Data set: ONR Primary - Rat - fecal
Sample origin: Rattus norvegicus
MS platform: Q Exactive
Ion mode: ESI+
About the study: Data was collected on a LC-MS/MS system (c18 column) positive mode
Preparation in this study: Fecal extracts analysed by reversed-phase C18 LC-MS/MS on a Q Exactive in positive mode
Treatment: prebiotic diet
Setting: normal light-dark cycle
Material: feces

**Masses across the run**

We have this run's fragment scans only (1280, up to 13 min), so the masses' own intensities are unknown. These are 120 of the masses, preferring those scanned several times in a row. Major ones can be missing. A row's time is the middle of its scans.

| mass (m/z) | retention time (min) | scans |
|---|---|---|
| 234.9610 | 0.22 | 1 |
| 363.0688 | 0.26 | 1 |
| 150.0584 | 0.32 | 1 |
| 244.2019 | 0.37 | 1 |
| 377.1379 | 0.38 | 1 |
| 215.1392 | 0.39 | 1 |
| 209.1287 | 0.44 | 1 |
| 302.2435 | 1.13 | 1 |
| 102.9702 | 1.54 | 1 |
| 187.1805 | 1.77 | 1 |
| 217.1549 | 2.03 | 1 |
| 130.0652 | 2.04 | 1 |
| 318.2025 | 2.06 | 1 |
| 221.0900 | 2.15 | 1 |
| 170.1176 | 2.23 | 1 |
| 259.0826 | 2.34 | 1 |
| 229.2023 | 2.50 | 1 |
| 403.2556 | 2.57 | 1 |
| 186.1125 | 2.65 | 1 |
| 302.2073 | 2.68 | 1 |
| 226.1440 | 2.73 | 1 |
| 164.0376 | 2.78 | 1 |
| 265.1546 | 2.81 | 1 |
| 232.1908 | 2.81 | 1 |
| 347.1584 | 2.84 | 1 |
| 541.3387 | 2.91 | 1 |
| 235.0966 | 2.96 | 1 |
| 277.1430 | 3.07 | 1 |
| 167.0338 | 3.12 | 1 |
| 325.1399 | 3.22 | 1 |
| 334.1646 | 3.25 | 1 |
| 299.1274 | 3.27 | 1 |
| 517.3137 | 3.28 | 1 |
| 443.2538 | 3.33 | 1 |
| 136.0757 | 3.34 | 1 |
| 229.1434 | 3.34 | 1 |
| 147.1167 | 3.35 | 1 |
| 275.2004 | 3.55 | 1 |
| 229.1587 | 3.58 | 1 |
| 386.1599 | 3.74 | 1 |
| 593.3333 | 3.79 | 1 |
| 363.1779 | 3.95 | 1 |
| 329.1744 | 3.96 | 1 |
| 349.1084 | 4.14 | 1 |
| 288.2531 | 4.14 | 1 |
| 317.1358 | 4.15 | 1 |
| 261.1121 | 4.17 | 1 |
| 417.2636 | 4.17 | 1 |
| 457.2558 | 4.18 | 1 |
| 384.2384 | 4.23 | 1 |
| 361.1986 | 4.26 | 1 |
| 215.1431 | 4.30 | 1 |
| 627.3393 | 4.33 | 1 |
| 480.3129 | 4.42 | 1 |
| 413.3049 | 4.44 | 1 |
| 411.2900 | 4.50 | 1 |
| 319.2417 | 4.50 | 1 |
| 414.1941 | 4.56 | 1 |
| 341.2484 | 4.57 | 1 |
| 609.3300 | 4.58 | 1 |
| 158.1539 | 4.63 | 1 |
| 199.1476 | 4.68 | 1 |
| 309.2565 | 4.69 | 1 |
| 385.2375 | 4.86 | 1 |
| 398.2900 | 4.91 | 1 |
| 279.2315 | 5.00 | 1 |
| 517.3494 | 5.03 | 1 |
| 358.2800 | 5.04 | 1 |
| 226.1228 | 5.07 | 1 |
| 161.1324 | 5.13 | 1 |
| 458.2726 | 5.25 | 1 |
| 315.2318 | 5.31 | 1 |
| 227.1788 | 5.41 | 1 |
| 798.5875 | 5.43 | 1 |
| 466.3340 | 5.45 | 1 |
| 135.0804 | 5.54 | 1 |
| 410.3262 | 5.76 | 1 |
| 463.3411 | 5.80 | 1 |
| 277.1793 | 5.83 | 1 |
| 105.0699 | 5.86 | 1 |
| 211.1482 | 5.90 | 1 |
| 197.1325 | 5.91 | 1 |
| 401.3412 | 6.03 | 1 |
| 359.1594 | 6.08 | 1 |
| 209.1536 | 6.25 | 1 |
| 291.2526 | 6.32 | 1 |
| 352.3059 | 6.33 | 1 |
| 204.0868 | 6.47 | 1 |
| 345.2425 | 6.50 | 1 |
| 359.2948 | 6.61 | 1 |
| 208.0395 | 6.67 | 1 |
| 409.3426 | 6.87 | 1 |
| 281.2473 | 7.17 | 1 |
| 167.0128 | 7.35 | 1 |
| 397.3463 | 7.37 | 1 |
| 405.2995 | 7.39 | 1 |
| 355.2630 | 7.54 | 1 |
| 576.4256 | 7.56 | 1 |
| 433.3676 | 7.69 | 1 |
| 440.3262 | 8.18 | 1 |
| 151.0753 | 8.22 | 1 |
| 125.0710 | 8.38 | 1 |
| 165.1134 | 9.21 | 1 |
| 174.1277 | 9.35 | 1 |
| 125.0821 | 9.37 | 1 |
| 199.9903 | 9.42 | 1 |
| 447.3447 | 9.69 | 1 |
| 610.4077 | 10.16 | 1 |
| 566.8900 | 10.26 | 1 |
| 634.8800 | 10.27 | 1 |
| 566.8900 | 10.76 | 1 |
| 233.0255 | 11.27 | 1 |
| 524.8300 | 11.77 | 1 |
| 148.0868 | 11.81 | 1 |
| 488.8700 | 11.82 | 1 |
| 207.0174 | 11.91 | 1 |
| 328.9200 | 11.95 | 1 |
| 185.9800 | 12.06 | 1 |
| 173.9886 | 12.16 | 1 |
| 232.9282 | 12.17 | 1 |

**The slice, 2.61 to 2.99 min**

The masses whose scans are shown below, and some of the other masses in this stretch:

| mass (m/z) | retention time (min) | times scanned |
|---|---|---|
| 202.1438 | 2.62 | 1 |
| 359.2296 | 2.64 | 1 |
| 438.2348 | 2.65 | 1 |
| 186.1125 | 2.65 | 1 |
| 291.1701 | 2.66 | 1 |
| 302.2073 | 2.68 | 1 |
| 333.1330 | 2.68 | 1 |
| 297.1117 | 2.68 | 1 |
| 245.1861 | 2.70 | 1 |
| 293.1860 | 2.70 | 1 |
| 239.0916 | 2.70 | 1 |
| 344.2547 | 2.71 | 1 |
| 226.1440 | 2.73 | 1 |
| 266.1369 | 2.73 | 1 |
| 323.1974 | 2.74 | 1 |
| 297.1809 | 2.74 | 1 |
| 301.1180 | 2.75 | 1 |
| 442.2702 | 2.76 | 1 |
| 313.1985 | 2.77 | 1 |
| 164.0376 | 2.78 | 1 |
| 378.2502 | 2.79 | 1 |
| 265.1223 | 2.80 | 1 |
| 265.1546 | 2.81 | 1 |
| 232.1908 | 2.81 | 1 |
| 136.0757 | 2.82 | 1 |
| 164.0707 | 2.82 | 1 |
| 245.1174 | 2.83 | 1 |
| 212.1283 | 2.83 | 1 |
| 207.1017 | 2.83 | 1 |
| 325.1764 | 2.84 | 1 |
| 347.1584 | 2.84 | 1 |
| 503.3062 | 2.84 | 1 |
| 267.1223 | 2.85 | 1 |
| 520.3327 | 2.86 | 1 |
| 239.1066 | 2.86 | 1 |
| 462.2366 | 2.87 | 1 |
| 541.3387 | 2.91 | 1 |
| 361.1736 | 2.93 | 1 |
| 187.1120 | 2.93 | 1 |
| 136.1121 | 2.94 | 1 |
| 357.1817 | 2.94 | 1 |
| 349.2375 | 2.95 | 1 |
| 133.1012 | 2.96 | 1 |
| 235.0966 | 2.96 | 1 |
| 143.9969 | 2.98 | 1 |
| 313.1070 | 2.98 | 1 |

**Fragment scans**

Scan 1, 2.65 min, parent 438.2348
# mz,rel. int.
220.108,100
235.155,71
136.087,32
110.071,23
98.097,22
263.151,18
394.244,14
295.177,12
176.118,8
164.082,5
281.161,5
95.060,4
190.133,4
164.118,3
Mass differences fit C8H13NO5 to 235.155. Small ions: 136.087 C7H10N3+, 110.071 C5H8N3+, 98.097 C6H12N+. Possible markers: 110.071 (histidine immonium). Candidate ion formulas, none certain: C20H32N5O6+, score 0.16. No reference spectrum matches.

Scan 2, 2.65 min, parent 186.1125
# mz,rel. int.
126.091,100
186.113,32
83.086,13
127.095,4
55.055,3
The ion is C9H16NO3+.
Peak assignments: 186.113 = precursor; 126.091 = C7H12NO+ loss of C2H4O2; 83.086 = C6H11+

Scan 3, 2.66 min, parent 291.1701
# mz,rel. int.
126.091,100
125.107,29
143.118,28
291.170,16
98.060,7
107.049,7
Ion C16H23N2O3+, likely [M+H]+ of C16H22N2O3; structure open.
Peak assignments: 291.170 = precursor; 143.118 = C7H15N2O+; 126.091 = C7H12NO+; 125.107 = C7H13N2+; 107.049 = C7H7O+; 98.060 = C5H8NO+
Structure candidates for C16H22N2O3 [M+H]+, most likely first: O=C(CCc1ccc(O)cc1)NCCCN1CCCC1=O (in silico): 21%; not listed: 79%

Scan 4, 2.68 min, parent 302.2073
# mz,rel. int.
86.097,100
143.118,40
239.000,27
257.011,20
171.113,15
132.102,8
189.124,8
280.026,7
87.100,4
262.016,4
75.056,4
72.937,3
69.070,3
Ion C14H28N3O4+, likely [M+H]+ of C14H27N3O4; structure open.
Peak assignments: 189.124 = C8H17N2O3+; 171.113 = C8H15N2O2+; 143.118 = C7H15N2O+; 132.102 = C6H14NO2+; 86.097 = C5H12N+
Structure candidates for C14H27N3O4 [M+H]+, most likely first: Gly-Ile-Ile, CCC(C)C(NC(=O)C(NC(=O)CN)C(C)CC)C(=O)O: 17%; Gly-Leu-Ile, CCC(C)C(NC(=O)C(CC(C)C)NC(=O)CN)C(=O)O: 5%; Gly-Ile-Leu, CCC(C)C(NC(=O)CN)C(=O)NC(CC(C)C)C(=O)O: 4%; not listed: 74%

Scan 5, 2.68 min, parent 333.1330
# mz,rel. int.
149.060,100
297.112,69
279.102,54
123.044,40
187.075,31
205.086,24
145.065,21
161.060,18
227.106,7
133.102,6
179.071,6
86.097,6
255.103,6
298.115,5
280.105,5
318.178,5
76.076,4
The ion is C18H21O6+.
Peak assignments: 297.112 = C18H17O4+ loss of 2 H2O; 279.102 = C18H15O3+ loss of 3 H2O; 255.103 = C16H15O3+ loss of C2H6O3; 205.086 = C12H13O3+; 179.071 = C10H11O3+; 161.060 = C10H9O2+; 149.060 = C9H9O2+; 145.065 = C10H9O+; 133.102 = C10H13+; 123.044 = C7H7O2+

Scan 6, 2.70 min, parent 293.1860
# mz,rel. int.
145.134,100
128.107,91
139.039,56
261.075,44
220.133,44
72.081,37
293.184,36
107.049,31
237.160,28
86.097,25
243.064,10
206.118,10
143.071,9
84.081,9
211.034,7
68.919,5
Ion C16H25N2O3+, likely [M+H]+ of C16H24N2O3; structure open.
Peak assignments: 293.184 = precursor; 237.160 = C13H21N2O2+ loss of C3H4O; 220.133 = C13H18NO2+ loss of C3H7NO; 206.118 = C12H16NO2+ loss of C4H9NO; 145.134 = C7H17N2O+; 143.071 = C7H11O3+; 139.039 = C7H7O3+; 128.107 = C7H14NO+; 107.049 = C7H7O+; 86.097 = C5H12N+; 84.081 = C5H10N+; 72.081 = C4H10N+

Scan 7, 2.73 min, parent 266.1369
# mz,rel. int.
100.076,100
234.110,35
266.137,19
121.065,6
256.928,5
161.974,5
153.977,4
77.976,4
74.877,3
Tentative composition C12H21NNaO4+. This scan alone may not settle the call.
Peak assignments: 266.137 = precursor; 234.110 = C11H17NNaO3+ loss of CH4O; 121.065 = C8H9O+; 100.076 = C5H10NO+

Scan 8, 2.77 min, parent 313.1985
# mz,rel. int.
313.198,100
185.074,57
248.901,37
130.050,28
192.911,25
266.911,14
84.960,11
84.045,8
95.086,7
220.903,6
Small ions: 95.086 C7H11+, 84.045 C4H6NO+. Formula: undetermined. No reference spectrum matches.

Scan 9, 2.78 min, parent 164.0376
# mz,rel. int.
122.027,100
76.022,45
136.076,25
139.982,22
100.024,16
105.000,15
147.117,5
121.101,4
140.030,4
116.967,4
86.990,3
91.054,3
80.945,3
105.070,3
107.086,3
Tentatively N-acetyl-l-cysteine, CC(=O)NC(CS)C(=O)O (C5H9NO3S, [M+H]+). This spectrum alone may not be enough to confirm it.
Peak assignments: 122.027 = C3H8NO2S+ loss of C2H2O; 105.000 = C3H5O2S+ loss of C2H5NO; 76.022 = C2H6NS+ loss of C3H4O3
Structure candidates for C5H9NO3S [M+H]+, most likely first: N-acetyl-l-cysteine, CC(=O)NC(CS)C(=O)O: 61%; not listed: 39%

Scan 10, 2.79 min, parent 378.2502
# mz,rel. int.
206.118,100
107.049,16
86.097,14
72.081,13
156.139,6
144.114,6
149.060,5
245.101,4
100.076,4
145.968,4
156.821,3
Ion C19H32N5O3+, likely [M+H]+ of C19H31N5O3; structure open. Class: Carboxylic acids and derivatives. This scan alone may not settle the call.
Peak assignments: 206.118 = C12H16NO2+; 156.139 = C9H18NO+; 149.060 = C9H9O2+; 144.114 = C6H14N3O+; 107.049 = C7H7O+; 86.097 = C5H12N+; 72.081 = C4H10N+

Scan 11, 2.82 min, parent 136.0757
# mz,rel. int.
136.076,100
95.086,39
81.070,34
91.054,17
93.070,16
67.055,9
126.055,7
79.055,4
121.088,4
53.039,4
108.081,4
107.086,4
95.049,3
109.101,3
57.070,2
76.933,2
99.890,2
The ion is C8H10NO+.
Peak assignments: 136.076 = precursor; 108.081 = C7H10N+ loss of CO; 95.049 = C6H7O+ loss of C2H3N; 93.070 = C7H9+ loss of HNCO; 91.054 = C7H7+ loss of CH3NO; 81.070 = C6H9+ loss of C2HNO; 79.055 = C6H7+ loss of C2H3NO; 67.055 = C5H7+ loss of C3H3NO; 53.039 = C4H5+ loss of C4H5NO

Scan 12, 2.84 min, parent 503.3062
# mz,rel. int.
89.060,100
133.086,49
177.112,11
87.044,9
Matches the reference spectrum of undecaethylene glycol. Formula C22H46O12, ion [M+H]+, structure OCCOCCOCCOCCOCCOCCOCCOCCOCCOCCOCCO. Belongs to Organooxygen compounds.
Peak assignments: 177.112 = C8H17O4+ (*CCOCCOCCOCCO); 133.086 = C6H13O3+ (*CCOCCOCCO); 89.060 = C4H9O2+ (*CCOCCO); 87.044 = C4H7O2+

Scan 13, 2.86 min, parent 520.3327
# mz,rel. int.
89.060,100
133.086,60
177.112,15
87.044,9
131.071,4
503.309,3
Comes out with scan 12, and the two masses fit one molecule, C22H46O12, as [M+H]+ there and [M+NH4]+ here. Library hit: undecaethylene glycol; C22H46O12; [M+NH4]+; OCCOCCOCCOCCOCCOCCOCCOCCOCCOCCOCCO. Compound class: Organooxygen compounds.
Peak assignments: 503.309 = C22H47O12+ loss of NH3; 177.112 = C8H17O4+ (*CCOCCOCCOCCO); 133.086 = C6H13O3+ (*CCOCCOCCO); 131.071 = C6H11O3+; 89.060 = C4H9O2+ (*CCOCCO); 87.044 = C4H7O2+

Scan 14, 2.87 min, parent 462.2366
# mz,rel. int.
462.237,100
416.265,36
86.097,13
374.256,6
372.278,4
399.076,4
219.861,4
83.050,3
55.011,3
The ion is C25H33N3NaO4+. Another ion of the same compound would help confirm this.

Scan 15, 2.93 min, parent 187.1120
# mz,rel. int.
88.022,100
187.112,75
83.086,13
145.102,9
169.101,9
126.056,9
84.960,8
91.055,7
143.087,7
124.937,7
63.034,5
The ion is C13H15O+. This scan alone may not settle the call.

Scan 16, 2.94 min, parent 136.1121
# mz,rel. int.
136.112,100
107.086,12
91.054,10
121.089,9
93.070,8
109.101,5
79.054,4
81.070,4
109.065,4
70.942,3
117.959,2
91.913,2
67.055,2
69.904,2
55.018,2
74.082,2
The ion is C9H14N+.
Peak assignments: 136.112 = precursor; 121.089 = C8H11N+•; 109.101 = C8H13+ loss of HCN; 107.086 = C8H11+ loss of CH3N; 93.070 = C7H9+ loss of C2H5N; 91.054 = C7H7+ loss of C2H7N; 81.070 = C6H9+ loss of C3H5N; 79.054 = C6H7+ loss of C3H7N; 67.055 = C5H7+ loss of C4H7N

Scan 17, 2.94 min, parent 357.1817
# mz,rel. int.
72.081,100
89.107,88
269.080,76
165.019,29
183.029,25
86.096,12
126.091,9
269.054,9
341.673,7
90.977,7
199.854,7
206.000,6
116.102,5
Small ions: 126.091 C7H12NO+, 89.107 C4H13N2+, 86.096 C5H12N+, 72.081 C4H10N+. Candidate ion formulas, none certain: C20H25N2O4+, score 0.43. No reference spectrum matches.

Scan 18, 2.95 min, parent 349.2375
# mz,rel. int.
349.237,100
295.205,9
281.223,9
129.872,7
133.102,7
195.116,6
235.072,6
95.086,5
Tentative composition C21H33O4+.

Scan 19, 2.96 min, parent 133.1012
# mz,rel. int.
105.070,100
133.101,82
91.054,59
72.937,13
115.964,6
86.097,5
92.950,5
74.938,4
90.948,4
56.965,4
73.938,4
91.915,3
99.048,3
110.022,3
Ion C10H13+, likely [M+H-H2O]+ of C10H14O; structure open. This scan alone may not settle the call.
Peak assignments: 133.101 = precursor; 105.070 = C8H9+ loss of C2H4; 91.054 = C7H7+ loss of C3H6

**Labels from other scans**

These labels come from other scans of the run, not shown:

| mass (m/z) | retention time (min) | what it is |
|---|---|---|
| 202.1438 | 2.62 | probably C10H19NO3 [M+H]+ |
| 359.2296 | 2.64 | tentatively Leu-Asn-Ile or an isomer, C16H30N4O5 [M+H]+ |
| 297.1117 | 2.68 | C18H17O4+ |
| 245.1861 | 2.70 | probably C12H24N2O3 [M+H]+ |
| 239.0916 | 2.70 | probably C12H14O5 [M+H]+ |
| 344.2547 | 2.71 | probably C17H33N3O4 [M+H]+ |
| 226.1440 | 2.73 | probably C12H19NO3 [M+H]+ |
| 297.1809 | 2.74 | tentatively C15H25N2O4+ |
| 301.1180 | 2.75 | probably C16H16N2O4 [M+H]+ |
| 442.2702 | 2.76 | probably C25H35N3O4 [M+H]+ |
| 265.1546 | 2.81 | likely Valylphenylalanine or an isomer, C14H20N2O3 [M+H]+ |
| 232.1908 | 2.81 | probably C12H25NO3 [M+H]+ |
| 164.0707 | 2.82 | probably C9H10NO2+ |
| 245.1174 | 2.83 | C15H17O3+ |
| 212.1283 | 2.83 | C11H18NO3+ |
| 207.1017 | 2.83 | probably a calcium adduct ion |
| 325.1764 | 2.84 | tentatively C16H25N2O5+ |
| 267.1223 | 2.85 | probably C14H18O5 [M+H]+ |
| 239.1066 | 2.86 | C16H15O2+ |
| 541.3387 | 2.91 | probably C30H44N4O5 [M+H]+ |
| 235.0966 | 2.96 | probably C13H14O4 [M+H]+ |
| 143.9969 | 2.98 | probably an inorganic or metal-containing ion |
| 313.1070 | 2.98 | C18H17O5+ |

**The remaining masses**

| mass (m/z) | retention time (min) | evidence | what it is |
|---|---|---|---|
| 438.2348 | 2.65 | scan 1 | unassigned |
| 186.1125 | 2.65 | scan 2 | C9H16NO3+ |
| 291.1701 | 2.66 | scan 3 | probably C16H22N2O3 [M+H]+ |
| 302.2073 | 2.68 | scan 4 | probably C14H27N3O4 [M+H]+ |
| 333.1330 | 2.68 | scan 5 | C18H21O6+ |
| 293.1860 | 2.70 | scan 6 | probably C16H24N2O3 [M+H]+ |
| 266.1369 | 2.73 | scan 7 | tentatively C12H21NNaO4+ |
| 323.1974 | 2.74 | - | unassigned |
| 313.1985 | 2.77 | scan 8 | unassigned |
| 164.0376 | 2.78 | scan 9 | tentatively N-acetyl-l-cysteine, C5H9NO3S [M+H]+ |
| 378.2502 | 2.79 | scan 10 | probably C19H31N5O3 [M+H]+ |
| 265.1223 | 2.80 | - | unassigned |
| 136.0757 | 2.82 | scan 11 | C8H10NO+ |
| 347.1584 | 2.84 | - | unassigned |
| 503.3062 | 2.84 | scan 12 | putatively undecaethylene glycol, C22H46O12 [M+H]+, usually a lab contaminant |
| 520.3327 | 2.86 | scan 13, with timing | probably [M+NH4]+ of the molecule that gives 503.3062 (putatively undecaethylene glycol), usually a lab contaminant |
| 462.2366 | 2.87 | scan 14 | probably C25H33N3NaO4+ |
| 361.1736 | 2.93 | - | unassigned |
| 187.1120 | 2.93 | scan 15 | probably C13H15O+ |
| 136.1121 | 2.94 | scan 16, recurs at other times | C9H14N+ (perhaps background, or a peak's tail) |
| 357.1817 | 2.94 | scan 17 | unassigned |
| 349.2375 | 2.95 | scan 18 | tentatively C21H33O4+ |
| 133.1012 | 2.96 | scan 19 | probably C10H14O [M+H-H2O]+ |

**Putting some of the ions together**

- At 2.84 min, 2 masses probably come from one molecule, putatively undecaethylene glycol (C22H46O12), usually a lab contaminant: 503.3062 [M+H]+ and 520.3327 [M+NH4]+.